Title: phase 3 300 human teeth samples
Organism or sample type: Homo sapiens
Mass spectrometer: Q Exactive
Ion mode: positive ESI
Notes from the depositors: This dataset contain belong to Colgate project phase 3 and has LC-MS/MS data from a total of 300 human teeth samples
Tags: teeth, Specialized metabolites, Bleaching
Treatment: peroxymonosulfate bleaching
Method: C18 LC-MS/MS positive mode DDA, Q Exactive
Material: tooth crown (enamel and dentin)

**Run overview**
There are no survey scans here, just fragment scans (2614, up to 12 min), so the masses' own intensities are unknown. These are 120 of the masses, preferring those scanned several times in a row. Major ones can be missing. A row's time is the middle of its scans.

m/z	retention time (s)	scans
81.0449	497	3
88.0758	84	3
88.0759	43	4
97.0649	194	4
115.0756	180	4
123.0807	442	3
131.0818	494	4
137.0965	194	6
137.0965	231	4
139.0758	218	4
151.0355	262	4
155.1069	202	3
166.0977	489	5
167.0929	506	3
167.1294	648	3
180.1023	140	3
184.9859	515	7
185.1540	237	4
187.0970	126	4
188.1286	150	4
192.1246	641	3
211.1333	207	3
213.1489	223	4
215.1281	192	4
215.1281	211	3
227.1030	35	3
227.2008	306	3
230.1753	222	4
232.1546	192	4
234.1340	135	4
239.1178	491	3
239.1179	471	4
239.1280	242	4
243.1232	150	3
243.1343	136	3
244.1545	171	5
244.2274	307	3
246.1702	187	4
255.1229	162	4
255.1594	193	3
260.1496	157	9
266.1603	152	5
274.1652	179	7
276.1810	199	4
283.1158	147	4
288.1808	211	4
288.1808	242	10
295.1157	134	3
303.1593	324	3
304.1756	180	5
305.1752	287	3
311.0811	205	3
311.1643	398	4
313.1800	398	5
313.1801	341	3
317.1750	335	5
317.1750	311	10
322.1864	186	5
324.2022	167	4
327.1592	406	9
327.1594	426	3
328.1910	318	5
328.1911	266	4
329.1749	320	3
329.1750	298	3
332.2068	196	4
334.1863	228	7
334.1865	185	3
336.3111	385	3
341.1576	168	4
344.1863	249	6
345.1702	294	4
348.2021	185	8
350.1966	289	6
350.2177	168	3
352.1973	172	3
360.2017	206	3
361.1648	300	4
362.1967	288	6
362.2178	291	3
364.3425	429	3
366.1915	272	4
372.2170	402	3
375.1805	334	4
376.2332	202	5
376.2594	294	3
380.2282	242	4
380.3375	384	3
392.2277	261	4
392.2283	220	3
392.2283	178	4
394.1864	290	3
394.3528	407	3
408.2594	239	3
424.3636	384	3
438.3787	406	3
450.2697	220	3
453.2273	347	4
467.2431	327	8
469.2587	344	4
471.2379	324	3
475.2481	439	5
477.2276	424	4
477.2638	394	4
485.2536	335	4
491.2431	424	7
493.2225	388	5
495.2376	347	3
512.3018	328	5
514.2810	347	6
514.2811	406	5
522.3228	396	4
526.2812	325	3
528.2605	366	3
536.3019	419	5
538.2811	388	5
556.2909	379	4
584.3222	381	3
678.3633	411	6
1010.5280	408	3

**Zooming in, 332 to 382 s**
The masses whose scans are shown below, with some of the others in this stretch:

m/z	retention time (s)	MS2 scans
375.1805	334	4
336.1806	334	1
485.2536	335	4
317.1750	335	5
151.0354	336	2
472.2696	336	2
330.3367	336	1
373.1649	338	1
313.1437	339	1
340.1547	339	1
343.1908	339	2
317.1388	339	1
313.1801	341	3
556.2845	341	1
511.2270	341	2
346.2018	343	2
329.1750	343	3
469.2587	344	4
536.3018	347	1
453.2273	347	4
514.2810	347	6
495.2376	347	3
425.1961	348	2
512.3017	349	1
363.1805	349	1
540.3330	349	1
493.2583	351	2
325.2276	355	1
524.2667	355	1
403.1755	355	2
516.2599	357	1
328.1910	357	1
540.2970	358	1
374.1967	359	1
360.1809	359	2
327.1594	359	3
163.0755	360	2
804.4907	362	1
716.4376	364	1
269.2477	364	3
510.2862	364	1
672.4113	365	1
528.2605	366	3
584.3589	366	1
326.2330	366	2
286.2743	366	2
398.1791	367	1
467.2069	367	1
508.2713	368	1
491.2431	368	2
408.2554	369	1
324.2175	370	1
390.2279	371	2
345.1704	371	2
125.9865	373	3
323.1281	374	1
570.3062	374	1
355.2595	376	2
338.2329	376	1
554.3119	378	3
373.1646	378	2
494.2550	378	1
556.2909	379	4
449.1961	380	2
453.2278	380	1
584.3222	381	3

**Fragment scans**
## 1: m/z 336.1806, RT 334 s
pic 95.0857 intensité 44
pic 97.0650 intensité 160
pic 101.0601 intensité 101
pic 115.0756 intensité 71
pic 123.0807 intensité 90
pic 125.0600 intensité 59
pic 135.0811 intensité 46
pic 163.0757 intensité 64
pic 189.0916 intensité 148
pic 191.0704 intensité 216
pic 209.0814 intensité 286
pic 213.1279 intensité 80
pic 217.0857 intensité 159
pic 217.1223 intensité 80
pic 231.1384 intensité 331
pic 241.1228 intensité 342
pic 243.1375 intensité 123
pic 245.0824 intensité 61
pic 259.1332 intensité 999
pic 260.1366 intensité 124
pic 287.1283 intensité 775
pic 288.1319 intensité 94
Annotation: C18H26NO5+; most likely C18H22O5 as [M+NH4]+. No structure assigned.
Annotated peaks: 95.0857 C7H11+; 97.0650 C6H9O+; 101.0601 C5H9O2+; 115.0756 C6H11O2+; 125.0600 C7H9O2+; 135.0811 C9H11O+; 163.0757 C10H11O2+ (C8H15NO3 lost); 189.0916 C12H13O2+ (C6H13NO3 lost); 191.0704 C11H11O3+ (C7H15NO2 lost); 209.0814 C11H13O4+ (C7H13NO lost); 213.1279 C15H17O+ (C3H9NO4 lost); 217.0857 C13H13O3+ (C5H13NO2 lost); 217.1223 C14H17O2+ (C4H9NO3 lost); 231.1384 C15H19O2+ (C3H7NO3 lost); 241.1228 C16H17O2+; 243.1375 C16H19O2+ (C2H7NO3 lost); 259.1332 C16H19O3+ (C2H7NO2 lost); 287.1283 C17H19O4+

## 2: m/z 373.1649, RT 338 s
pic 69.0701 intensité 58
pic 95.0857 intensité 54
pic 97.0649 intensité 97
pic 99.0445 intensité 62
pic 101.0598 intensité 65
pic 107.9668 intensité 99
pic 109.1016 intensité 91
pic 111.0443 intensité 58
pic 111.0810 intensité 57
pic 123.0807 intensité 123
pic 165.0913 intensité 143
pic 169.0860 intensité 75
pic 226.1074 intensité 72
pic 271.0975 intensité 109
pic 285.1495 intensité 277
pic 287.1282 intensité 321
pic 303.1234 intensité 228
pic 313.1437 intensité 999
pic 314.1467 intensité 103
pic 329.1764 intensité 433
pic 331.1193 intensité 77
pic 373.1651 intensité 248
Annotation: Tentative composition C21H25O6+.
Annotated peaks: 69.0701 C5H9+; 95.0857 C7H11+; 97.0649 C6H9O+; 99.0445 C5H7O2+; 101.0598 C5H9O2+; 109.1016 C8H13+; 111.0443 C6H7O2+; 111.0810 C7H11O+; 165.0913 C10H13O2+; 169.0860 C9H13O3+; 271.0975 C16H15O4+ (C5H10O2 lost); 285.1495 C18H21O3+ (C3H4O3 lost); 287.1282 C17H19O4+ (C4H6O2 lost); 303.1234 C17H19O5+ (C4H6O lost); 313.1437 C19H21O4+ (C2H4O2 lost); 329.1764 C20H25O4+ (CO2 lost); 331.1193 C18H19O6+ (C3H6 lost); 373.1651 C21H25O6+ (precursor)

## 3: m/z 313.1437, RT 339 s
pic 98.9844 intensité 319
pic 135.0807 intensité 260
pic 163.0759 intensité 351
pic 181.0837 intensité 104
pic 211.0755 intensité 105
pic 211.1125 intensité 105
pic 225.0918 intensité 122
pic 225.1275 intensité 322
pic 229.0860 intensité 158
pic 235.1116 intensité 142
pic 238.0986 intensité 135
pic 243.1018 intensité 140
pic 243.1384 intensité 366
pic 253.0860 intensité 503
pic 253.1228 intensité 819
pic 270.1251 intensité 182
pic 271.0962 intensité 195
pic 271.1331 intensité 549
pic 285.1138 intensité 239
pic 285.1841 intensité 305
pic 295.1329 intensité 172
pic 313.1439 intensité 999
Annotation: The ion is C19H21O4+.
Annotated peaks: 135.0807 C9H11O+ (C10H10O3 lost); 163.0759 C10H11O2+ (C9H10O2 lost); 211.0755 C14H11O2+ (C5H10O2 lost); 211.1125 C15H15O+ (C4H6O3 lost); 225.0918 C15H13O2+ (C4H8O2 lost); 225.1275 C16H17O+ (C3H4O3 lost); 229.0860 C14H13O3+ (C5H8O lost); 235.1116 C17H15O+ (C2H6O3 lost); 238.0986 C16H14O2+•; 243.1018 C15H15O3+ (C4H6O lost); 243.1384 C16H19O2+ (C3H2O2 lost); 253.0860 C16H13O3+ (C3H8O lost); 253.1228 C17H17O2+ (C2H4O2 lost); 270.1251 C17H18O3+•; 271.0962 C16H15O4+ (C3H6 lost); 271.1331 C17H19O3+ (C2H2O lost); 285.1138 C17H17O4+ (C2H4 lost); 295.1329 C19H19O3+ (H2O lost); 313.1439 C19H21O4+ (precursor)

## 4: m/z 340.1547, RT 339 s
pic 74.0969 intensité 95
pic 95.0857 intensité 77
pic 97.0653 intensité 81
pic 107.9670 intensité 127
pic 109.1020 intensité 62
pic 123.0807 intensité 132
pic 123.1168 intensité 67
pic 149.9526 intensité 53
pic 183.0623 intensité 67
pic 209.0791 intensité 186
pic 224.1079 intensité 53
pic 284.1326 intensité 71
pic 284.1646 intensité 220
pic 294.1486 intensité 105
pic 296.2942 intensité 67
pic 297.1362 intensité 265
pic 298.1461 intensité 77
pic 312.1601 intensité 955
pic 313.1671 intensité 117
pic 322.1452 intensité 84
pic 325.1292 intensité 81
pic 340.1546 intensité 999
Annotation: The ion is C20H22NO4+.
Annotated peaks: 74.0969 C4H12N+; 95.0857 C7H11+; 97.0653 C6H9O+; 109.1020 C8H13+; 123.1168 C9H15+; 224.1079 C15H14NO+ (C5H8O3 lost); 284.1646 C18H22NO2+ (C2O2 lost); 294.1486 C19H20NO2+ (CH2O2 lost); 297.1362 C18H19NO3+•; 312.1601 C19H22NO3+ (CO lost); 322.1452 C20H20NO3+ (H2O lost); 340.1546 C20H22NO4+ (precursor)

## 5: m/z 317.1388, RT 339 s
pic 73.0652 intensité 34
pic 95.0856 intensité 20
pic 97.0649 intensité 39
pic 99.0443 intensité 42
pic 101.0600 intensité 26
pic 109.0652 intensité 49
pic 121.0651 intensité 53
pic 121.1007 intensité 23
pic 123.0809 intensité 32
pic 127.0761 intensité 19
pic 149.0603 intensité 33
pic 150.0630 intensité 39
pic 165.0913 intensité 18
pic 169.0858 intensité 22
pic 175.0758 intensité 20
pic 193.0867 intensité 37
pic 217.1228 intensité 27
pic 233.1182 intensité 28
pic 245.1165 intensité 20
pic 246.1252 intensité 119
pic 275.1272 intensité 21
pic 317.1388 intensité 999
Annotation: C18H21O5+; most likely C18H20O5 as [M+H]+. No structure assigned.
Annotated peaks: 73.0652 C4H9O+; 95.0856 C7H11+; 97.0649 C6H9O+; 99.0443 C5H7O2+; 101.0600 C5H9O2+; 109.0652 C7H9O+; 121.0651 C8H9O+ (C10H12O4 lost); 121.1007 C9H13+ (C9H8O5 lost); 127.0761 C7H11O2+ (C11H10O3 lost); 149.0603 C9H9O2+ (C9H12O3 lost); 165.0913 C10H13O2+ (C8H8O3 lost); 169.0858 C9H13O3+ (C9H8O2 lost); 175.0758 C11H11O2+ (C7H10O3 lost); 193.0867 C11H13O3+ (C7H8O2 lost); 217.1228 C14H17O2+ (C4H4O3 lost); 233.1182 C14H17O3+ (C4H4O2 lost); 246.1252 C15H18O3+•; 317.1388 C18H21O5+ (precursor)

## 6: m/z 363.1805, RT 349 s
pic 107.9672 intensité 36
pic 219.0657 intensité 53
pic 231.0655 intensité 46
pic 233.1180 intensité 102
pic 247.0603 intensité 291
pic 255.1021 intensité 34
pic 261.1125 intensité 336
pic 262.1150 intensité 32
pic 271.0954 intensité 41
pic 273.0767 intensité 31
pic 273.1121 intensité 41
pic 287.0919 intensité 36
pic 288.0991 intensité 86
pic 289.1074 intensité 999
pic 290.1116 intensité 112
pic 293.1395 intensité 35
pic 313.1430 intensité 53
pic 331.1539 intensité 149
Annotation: C20H27O6+; most likely C20H26O6 as [M+H]+. No structure assigned.
Annotated peaks: 219.0657 C12H11O4+ (C8H16O2 lost); 231.0655 C13H11O4+ (C7H16O2 lost); 233.1180 C14H17O3+ (C6H10O3 lost); 247.0603 C13H11O5+ (C7H16O lost); 261.1125 C15H17O4+ (C5H10O2 lost); 273.1121 C16H17O4+ (C4H10O2 lost); 289.1074 C16H17O5+ (C4H10O lost); 331.1539 C19H23O5+ (CH4O lost)

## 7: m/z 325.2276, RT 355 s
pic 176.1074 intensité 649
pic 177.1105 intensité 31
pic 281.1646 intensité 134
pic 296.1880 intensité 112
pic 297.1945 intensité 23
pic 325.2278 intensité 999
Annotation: The ion is C21H29N2O+. Class: Benzene and substituted derivatives.
Annotated peaks: 176.1074 C11H14NO+ (C10H15N lost); 281.1646 C18H21N2O+ (C3H8 lost); 296.1880 C19H24N2O+•; 325.2278 C21H29N2O+ (precursor)

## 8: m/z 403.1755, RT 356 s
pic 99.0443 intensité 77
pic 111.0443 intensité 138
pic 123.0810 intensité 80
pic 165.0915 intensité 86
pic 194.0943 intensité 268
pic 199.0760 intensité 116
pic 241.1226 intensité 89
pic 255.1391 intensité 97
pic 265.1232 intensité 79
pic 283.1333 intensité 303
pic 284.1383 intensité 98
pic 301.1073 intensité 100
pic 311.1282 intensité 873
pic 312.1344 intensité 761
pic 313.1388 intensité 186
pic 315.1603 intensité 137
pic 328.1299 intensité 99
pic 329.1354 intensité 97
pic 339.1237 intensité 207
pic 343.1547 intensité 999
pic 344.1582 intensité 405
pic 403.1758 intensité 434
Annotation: C22H27O7+; most likely C22H26O7 as [M+H]+. No structure assigned.
Annotated peaks: 99.0443 C5H7O2+; 111.0443 C6H7O2+; 165.0915 C10H13O2+; 194.0943 C11H14O3+•; 199.0760 C13H11O2+; 241.1226 C16H17O2+ (C6H10O5 lost); 255.1391 C17H19O2+ (C5H8O5 lost); 265.1232 C18H17O2+ (C4H10O5 lost); 283.1333 C18H19O3+ (C4H8O4 lost); 301.1073 C17H17O5+ (C5H10O2 lost); 311.1282 C19H19O4+ (C3H8O3 lost); 315.1603 C19H23O4+ (C3H4O3 lost); 339.1237 C20H19O5+; 343.1547 C20H23O5+ (C2H4O2 lost); 403.1758 C22H27O7+ (precursor)

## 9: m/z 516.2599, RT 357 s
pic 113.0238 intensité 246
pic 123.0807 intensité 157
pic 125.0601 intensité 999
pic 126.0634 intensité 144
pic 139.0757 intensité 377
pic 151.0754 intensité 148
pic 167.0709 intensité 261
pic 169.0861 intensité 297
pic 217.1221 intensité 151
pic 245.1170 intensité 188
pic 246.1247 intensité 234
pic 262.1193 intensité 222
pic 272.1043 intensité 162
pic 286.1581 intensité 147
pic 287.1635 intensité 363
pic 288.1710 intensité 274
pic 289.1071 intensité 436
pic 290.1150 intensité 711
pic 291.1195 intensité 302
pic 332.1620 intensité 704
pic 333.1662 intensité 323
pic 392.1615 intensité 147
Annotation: Low-mass fragments fit 167.0709 C9H11O3+, 139.0757 C8H11O2+, 125.0601 C7H9O2+, 113.0238 C5H5O3+.

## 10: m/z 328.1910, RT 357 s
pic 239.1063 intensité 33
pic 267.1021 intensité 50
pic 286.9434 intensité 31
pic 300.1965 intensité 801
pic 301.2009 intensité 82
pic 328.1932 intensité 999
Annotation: The ion is C20H26NO3+.
Annotated peaks: 239.1063 C16H15O2+ (C4H11NO lost); 300.1965 C19H26NO2+ (CO lost); 328.1932 C20H26NO3+ (precursor)

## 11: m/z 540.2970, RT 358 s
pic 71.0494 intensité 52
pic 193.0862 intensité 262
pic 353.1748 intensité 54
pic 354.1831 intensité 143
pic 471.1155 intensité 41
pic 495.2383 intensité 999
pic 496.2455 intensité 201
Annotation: Low-mass fragments fit 71.0494 C4H7O+. Formula candidates: C31H42NO7+ 0.40.

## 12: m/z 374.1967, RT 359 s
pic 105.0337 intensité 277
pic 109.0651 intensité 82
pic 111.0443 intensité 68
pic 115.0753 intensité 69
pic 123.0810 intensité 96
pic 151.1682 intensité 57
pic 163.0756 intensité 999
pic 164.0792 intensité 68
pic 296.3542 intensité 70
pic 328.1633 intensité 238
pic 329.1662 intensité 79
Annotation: The ion is C21H28NO5+.
Annotated peaks: 105.0337 C7H5O+; 109.0651 C7H9O+; 111.0443 C6H7O2+; 115.0753 C6H11O2+; 163.0756 C10H11O2+

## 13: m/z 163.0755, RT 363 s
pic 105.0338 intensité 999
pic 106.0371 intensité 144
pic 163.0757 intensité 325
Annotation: The ion is C10H11O2+. Possibly formed in the source.
Annotated peaks: 105.0338 C7H5O+ (C3H6O lost); 163.0757 C10H11O2+ (precursor)

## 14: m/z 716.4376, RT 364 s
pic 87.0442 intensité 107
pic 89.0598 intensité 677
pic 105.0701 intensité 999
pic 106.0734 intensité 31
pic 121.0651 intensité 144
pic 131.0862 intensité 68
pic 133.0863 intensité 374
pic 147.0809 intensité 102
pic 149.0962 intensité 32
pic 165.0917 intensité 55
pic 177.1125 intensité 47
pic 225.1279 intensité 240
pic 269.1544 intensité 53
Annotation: Tentative composition C40H62NO10+.
Annotated peaks: 87.0442 C4H7O2+; 105.0701 C8H9+; 121.0651 C8H9O+; 131.0862 C10H11+; 147.0809 C10H11O+; 165.0917 C10H13O2+; 225.1279 C16H17O+; 269.1544 C18H21O2+

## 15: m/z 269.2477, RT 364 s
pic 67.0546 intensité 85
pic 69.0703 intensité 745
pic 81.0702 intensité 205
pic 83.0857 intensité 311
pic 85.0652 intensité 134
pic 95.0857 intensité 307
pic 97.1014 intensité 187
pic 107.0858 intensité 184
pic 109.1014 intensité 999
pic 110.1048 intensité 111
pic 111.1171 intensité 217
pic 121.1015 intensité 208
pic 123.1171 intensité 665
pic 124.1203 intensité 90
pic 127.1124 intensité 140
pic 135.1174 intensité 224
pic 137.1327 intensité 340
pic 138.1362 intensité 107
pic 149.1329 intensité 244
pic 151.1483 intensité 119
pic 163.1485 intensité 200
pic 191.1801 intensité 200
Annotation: C17H33O2+; most likely C17H32O2 as [M+H]+. No structure assigned.
Chance of each structure for C17H32O2 [M+H]+: CC(O)CC1C(C)(O)CCC2C(C)(C)CCCC21C (0.16); other (0.84)
Annotated peaks: 67.0546 C5H7+; 69.0703 C5H9+; 81.0702 C6H9+ (C11H24O2 lost); 83.0857 C6H11+ (C11H22O2 lost); 85.0652 C5H9O+ (C12H24O lost); 95.0857 C7H11+ (C10H22O2 lost); 97.1014 C7H13+ (C10H20O2 lost); 107.0858 C8H11+; 109.1014 C8H13+ (C9H20O2 lost); 111.1171 C8H15+ (C9H18O2 lost); 121.1015 C9H13+; 123.1171 C9H15+ (C8H18O2 lost); 127.1124 C8H15O+ (C9H18O lost); 135.1174 C10H15+; 137.1327 C10H17+ (C7H16O2 lost); 151.1483 C11H19+ (C6H14O2 lost); 191.1801 C14H23+

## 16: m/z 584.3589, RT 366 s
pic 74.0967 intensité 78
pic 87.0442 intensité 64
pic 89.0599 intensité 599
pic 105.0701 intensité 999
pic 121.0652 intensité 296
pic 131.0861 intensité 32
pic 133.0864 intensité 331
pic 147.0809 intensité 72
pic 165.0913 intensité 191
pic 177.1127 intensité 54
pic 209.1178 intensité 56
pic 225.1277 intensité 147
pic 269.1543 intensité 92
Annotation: Formula candidates: C34H50NO7+ 0.84. Assuming C34H50NO7+: fragments: 269.1543 C18H21O2+, 225.1277 C16H17O+, 209.1178 C12H17O3+, 165.0913 C10H13O2+, 147.0809 C10H11O+, 121.0652 C8H9O+, 105.0701 C8H9+, 87.0442 C4H7O2+, 74.0967 C4H12N+.

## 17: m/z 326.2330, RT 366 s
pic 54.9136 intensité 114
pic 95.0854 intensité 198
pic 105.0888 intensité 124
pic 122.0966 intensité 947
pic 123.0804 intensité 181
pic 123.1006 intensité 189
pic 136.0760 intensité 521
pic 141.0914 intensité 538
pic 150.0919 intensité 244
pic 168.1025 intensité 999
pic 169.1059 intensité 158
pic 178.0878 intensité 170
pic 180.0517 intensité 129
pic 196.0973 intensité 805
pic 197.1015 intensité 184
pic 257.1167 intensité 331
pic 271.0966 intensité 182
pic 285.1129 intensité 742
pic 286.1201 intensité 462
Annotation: C18H32NO4+; most likely C18H31NO4 as [M+H]+. No structure assigned. A better scan would help confirm this.
Annotated peaks: 95.0854 C7H11+; 122.0966 C8H12N+; 136.0760 C8H10NO+ (C10H22O3 lost); 141.0914 C8H13O2+ (C10H19NO2 lost); 150.0919 C9H12NO+ (C9H20O3 lost); 168.1025 C9H14NO2+ (C9H18O2 lost); 196.0973 C10H14NO3+ (C8H18O lost)

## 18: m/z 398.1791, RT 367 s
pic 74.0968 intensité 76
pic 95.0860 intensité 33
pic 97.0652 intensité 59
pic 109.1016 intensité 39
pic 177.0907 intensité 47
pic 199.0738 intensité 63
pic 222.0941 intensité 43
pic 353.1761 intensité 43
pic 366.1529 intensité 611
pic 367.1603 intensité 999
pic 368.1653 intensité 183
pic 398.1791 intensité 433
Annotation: Neutral losses: CH4O to 366.1529. Low-mass fragments fit 97.0652 C6H9O+, 74.0968 C4H12N+.

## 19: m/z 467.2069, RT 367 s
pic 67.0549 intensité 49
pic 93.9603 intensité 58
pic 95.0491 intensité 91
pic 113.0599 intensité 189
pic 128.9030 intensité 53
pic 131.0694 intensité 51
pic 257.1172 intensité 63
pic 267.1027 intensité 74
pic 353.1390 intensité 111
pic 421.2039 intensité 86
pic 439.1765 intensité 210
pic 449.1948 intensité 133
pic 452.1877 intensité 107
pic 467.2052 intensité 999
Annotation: Tentative composition C27H31O7+.
Chance of each structure for C27H32O8 [M+H-H2O]+: Verrucarin J, CC1=CC(=O)OCC23CCC(C)=CC2OC2CC(OC(=O)C=CC=CC(=O)OCC1)C3(C)C21CO1 (0.17); other (0.83)
Annotated peaks: 67.0549 C5H7+; 95.0491 C6H7O+; 113.0599 C6H9O2+; 257.1172 C16H17O3+; 267.1027 C17H15O3+; 353.1390 C21H21O5+ (C6H10O2 lost); 439.1765 C25H27O7+ (C2H4 lost); 467.2052 C27H31O7+ (precursor)

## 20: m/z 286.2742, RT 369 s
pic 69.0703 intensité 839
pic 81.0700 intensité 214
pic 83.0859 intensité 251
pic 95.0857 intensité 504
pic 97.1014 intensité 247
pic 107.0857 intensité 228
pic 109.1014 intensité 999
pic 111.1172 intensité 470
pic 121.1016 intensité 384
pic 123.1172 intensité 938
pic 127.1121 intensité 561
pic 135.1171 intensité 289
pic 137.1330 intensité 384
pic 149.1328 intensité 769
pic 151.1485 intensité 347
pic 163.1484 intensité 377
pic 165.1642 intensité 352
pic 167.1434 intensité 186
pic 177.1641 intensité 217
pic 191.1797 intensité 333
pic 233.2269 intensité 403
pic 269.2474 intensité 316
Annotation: Elutes with scan 15, and together they fit one molecule, C17H32O2, as [M+H]+ there and [M+NH4]+ here. That would make the ion C17H36NO2+.
Annotated peaks: 69.0703 C5H9+; 81.0700 C6H9+; 83.0859 C6H11+; 95.0857 C7H11+; 97.1014 C7H13+ (C10H23NO2 lost); 107.0857 C8H11+; 109.1014 C8H13+; 111.1172 C8H15+ (C9H21NO2 lost); 121.1016 C9H13+; 123.1172 C9H15+; 127.1121 C8H15O+ (C9H21NO lost); 135.1171 C10H15+; 137.1330 C10H17+; 149.1328 C11H17+; 151.1485 C11H19+; 191.1797 C14H23+; 233.2269 C17H29+ (2 H2O + NH3 lost); 269.2474 C17H33O2+ (NH3 lost)

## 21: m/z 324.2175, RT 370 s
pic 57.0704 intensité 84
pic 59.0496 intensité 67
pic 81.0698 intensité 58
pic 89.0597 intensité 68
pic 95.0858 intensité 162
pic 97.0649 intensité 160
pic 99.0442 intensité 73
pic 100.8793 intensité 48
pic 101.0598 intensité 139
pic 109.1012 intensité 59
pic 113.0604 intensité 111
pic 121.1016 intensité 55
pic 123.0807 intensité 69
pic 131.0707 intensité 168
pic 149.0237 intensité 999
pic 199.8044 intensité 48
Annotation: The ion is C18H30NO4+. Class: Benzene and substituted derivatives.
Chance of each structure for C18H26O4 [M+NH4]+: Dipentyl phthalate, CCCCCOC(=O)c1ccccc1C(=O)OCCCCC (0.15); bis(2-methylbutan-2-yl) benzene-1,2-dicarboxylate, CCC(C)(C)OC(=O)c1ccccc1C(=O)OC(C)(C)CC (0.04); other (0.81)
Annotated peaks: 57.0704 C4H9+; 59.0496 C3H7O+; 81.0698 C6H9+; 95.0858 C7H11+; 97.0649 C6H9O+; 99.0442 C5H7O2+; 101.0598 C5H9O2+; 109.1012 C8H13+; 113.0604 C6H9O2+; 121.1016 C9H13+; 131.0707 C6H11O3+ (C12H19NO lost); 149.0237 C8H5O3+

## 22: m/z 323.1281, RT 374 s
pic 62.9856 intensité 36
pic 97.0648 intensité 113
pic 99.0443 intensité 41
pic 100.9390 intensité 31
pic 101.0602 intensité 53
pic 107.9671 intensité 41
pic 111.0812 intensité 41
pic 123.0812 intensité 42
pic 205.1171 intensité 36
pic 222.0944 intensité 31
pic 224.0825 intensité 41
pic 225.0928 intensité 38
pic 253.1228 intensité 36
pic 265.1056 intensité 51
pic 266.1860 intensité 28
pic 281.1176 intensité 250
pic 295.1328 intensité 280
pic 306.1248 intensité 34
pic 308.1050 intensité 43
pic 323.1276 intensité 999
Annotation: The ion is C20H19O4+.
Annotated peaks: 97.0648 C6H9O+; 99.0443 C5H7O2+; 101.0602 C5H9O2+; 111.0812 C7H11O+; 253.1228 C17H17O2+ (C3H2O2 lost); 281.1176 C18H17O3+ (C2H2O lost); 295.1328 C19H19O3+ (CO lost); 306.1248 C20H18O3+•; 308.1050 C19H16O4+•; 323.1276 C20H19O4+ (precursor)

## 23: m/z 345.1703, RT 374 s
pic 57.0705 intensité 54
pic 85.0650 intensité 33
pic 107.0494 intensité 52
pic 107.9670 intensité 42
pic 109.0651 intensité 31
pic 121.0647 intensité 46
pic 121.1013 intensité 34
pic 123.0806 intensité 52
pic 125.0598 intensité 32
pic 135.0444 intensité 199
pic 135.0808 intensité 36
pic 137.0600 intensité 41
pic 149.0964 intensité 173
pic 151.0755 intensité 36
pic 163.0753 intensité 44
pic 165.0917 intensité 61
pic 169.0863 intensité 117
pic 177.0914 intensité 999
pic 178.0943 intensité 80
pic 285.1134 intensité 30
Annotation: The ion is C20H25O5+.
Annotated peaks: 57.0705 C4H9+; 107.0494 C7H7O+; 121.0647 C8H9O+; 135.0444 C8H7O2+; 137.0600 C8H9O2+; 149.0964 C10H13O+ (C10H12O4 lost); 163.0753 C10H11O2+ (C10H14O3 lost); 165.0917 C10H13O2+ (C10H12O3 lost); 169.0863 C9H13O3+ (C11H12O2 lost); 177.0914 C11H13O2+ (C9H12O3 lost)

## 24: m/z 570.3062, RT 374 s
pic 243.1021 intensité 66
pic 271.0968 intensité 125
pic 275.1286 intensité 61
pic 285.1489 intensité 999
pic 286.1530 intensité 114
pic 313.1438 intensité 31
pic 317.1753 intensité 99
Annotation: Not annotated.

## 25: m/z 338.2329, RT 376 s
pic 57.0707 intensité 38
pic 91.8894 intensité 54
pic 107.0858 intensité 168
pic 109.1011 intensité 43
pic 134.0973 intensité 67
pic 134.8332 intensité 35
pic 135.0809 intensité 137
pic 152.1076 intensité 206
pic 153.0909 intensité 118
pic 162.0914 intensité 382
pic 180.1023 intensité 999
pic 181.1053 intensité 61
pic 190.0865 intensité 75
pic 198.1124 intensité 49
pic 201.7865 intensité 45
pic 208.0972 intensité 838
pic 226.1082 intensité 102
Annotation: The ion is C19H32NO4+.
Annotated peaks: 107.0858 C8H11+; 109.1011 C8H13+; 134.0973 C9H12N+; 135.0809 C9H11O+; 152.1076 C9H14NO+ (C10H18O3 lost); 153.0909 C9H13O2+ (C10H19NO2 lost); 162.0914 C10H12NO+ (C9H20O3 lost); 180.1023 C10H14NO2+ (C9H18O2 lost); 198.1124 C10H16NO3+ (C9H16O lost); 208.0972 C11H14NO3+ (C8H18O lost); 226.1082 C11H16NO4+ (C8H16 lost)

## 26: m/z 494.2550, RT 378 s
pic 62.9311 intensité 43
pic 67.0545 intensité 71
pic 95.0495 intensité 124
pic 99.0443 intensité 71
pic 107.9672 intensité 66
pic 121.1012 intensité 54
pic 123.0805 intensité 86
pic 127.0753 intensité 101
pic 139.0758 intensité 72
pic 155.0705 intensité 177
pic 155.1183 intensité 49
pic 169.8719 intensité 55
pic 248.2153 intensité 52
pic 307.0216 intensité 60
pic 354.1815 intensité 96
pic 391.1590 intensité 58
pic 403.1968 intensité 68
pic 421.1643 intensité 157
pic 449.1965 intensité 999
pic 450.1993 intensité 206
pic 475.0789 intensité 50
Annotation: Low-mass fragments fit 155.0705 C8H11O3+, 139.0758 C8H11O2+, 127.0753 C7H11O2+, 121.1012 C9H13+, 99.0443 C5H7O2+, 95.0495 C6H7O+, 67.0545 C5H7+.

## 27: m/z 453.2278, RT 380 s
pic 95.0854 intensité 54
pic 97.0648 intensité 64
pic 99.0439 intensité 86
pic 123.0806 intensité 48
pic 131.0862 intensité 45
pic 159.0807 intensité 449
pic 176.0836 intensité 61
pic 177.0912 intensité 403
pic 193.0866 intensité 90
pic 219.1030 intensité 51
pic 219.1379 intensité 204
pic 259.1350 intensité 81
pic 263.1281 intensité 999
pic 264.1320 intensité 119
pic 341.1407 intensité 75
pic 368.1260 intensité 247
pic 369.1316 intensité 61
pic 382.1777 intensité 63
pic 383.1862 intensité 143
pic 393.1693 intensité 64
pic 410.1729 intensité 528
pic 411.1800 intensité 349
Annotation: Tentative composition C27H33O6+. This ion alone may not settle the call.
Annotated peaks: 95.0854 C7H11+; 97.0648 C6H9O+; 99.0439 C5H7O2+; 131.0862 C10H11+; 159.0807 C11H11O+; 177.0912 C11H13O2+; 193.0866 C11H13O3+; 219.1030 C13H15O3+; 219.1379 C14H19O2+; 263.1281 C15H19O4+ (C12H14O2 lost); 368.1260 C21H20O6+•; 383.1862 C23H27O5+ (C4H6O lost); 393.1693 C24H25O5+ (C3H8O lost); 410.1729 C24H26O6+•; 411.1800 C24H27O6+ (C3H6 lost)

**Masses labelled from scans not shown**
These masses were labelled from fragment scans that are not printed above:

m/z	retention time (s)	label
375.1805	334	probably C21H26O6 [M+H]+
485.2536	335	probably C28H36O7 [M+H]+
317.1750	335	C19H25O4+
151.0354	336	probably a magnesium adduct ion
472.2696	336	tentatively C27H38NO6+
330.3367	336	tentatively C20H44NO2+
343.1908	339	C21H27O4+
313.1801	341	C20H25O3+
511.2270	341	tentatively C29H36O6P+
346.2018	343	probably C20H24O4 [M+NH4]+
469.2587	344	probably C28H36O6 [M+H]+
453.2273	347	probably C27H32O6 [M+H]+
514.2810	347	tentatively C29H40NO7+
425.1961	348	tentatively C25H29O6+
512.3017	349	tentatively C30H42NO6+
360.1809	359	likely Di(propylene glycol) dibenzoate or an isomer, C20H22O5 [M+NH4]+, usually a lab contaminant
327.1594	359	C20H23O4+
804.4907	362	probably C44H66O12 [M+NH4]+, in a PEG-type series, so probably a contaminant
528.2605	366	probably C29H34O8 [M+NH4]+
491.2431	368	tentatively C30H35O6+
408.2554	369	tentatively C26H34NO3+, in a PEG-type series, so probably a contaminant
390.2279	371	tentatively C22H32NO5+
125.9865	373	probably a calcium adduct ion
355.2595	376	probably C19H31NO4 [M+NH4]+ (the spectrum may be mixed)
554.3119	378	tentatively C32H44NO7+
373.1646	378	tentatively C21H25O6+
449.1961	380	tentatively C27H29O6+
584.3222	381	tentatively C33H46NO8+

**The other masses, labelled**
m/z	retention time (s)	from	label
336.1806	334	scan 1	probably C18H22O5 [M+NH4]+
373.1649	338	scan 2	tentatively C21H25O6+
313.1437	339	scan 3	C19H21O4+
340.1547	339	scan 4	C20H22NO4+
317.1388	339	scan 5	probably C18H20O5 [M+H]+
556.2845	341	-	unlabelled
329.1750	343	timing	probably [M+H]+ of the molecule that gives 346.2018 (C20H24O4)
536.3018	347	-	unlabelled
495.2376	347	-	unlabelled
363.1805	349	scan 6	probably C20H26O6 [M+H]+
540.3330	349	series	probably a PEG-type polymer or detergent, one of a series with steps of C2H4O
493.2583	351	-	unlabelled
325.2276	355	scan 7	C21H29N2O+
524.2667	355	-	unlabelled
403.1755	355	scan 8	probably C22H26O7 [M+H]+
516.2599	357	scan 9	unlabelled
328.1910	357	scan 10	C20H26NO3+
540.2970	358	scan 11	unlabelled
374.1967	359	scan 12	C21H28NO5+
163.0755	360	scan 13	C10H11O2+
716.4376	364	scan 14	tentatively C40H62NO10+, in a PEG-type series, so probably a contaminant
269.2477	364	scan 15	probably C17H32O2 [M+H]+
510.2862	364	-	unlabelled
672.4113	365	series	probably a PEG-type polymer or detergent, one of a series with steps of C2H4O
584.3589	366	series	probably a PEG-type polymer or detergent, one of a series with steps of C2H4O
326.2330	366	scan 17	probably C18H31NO4 [M+H]+
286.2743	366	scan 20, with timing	probably [M+NH4]+ of the molecule that gives 269.2477 (C17H32O2)
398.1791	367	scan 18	unlabelled
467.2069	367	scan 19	tentatively C27H31O7+
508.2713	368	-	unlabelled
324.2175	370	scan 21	C18H30NO4+
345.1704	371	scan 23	C20H25O5+
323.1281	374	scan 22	C20H19O4+
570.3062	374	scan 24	unlabelled
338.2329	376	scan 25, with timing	probably [M+H]+ of the molecule that gives 355.2595 (C19H31NO4)
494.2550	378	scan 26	unlabelled
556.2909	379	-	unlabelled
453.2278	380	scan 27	tentatively C27H33O6+

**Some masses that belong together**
- At 343 s, 2 masses probably come from one molecule, C20H24O4: 346.2018 [M+NH4]+ and 329.1750 [M+H]+.
- At 364 s, 2 masses probably come from one molecule, C17H32O2: 269.2477 [M+H]+ and 286.2743 [M+NH4]+.
- At 376 s, 2 masses probably come from one molecule, C19H31NO4: 355.2595 [M+NH4]+ and 338.2329 [M+H]+.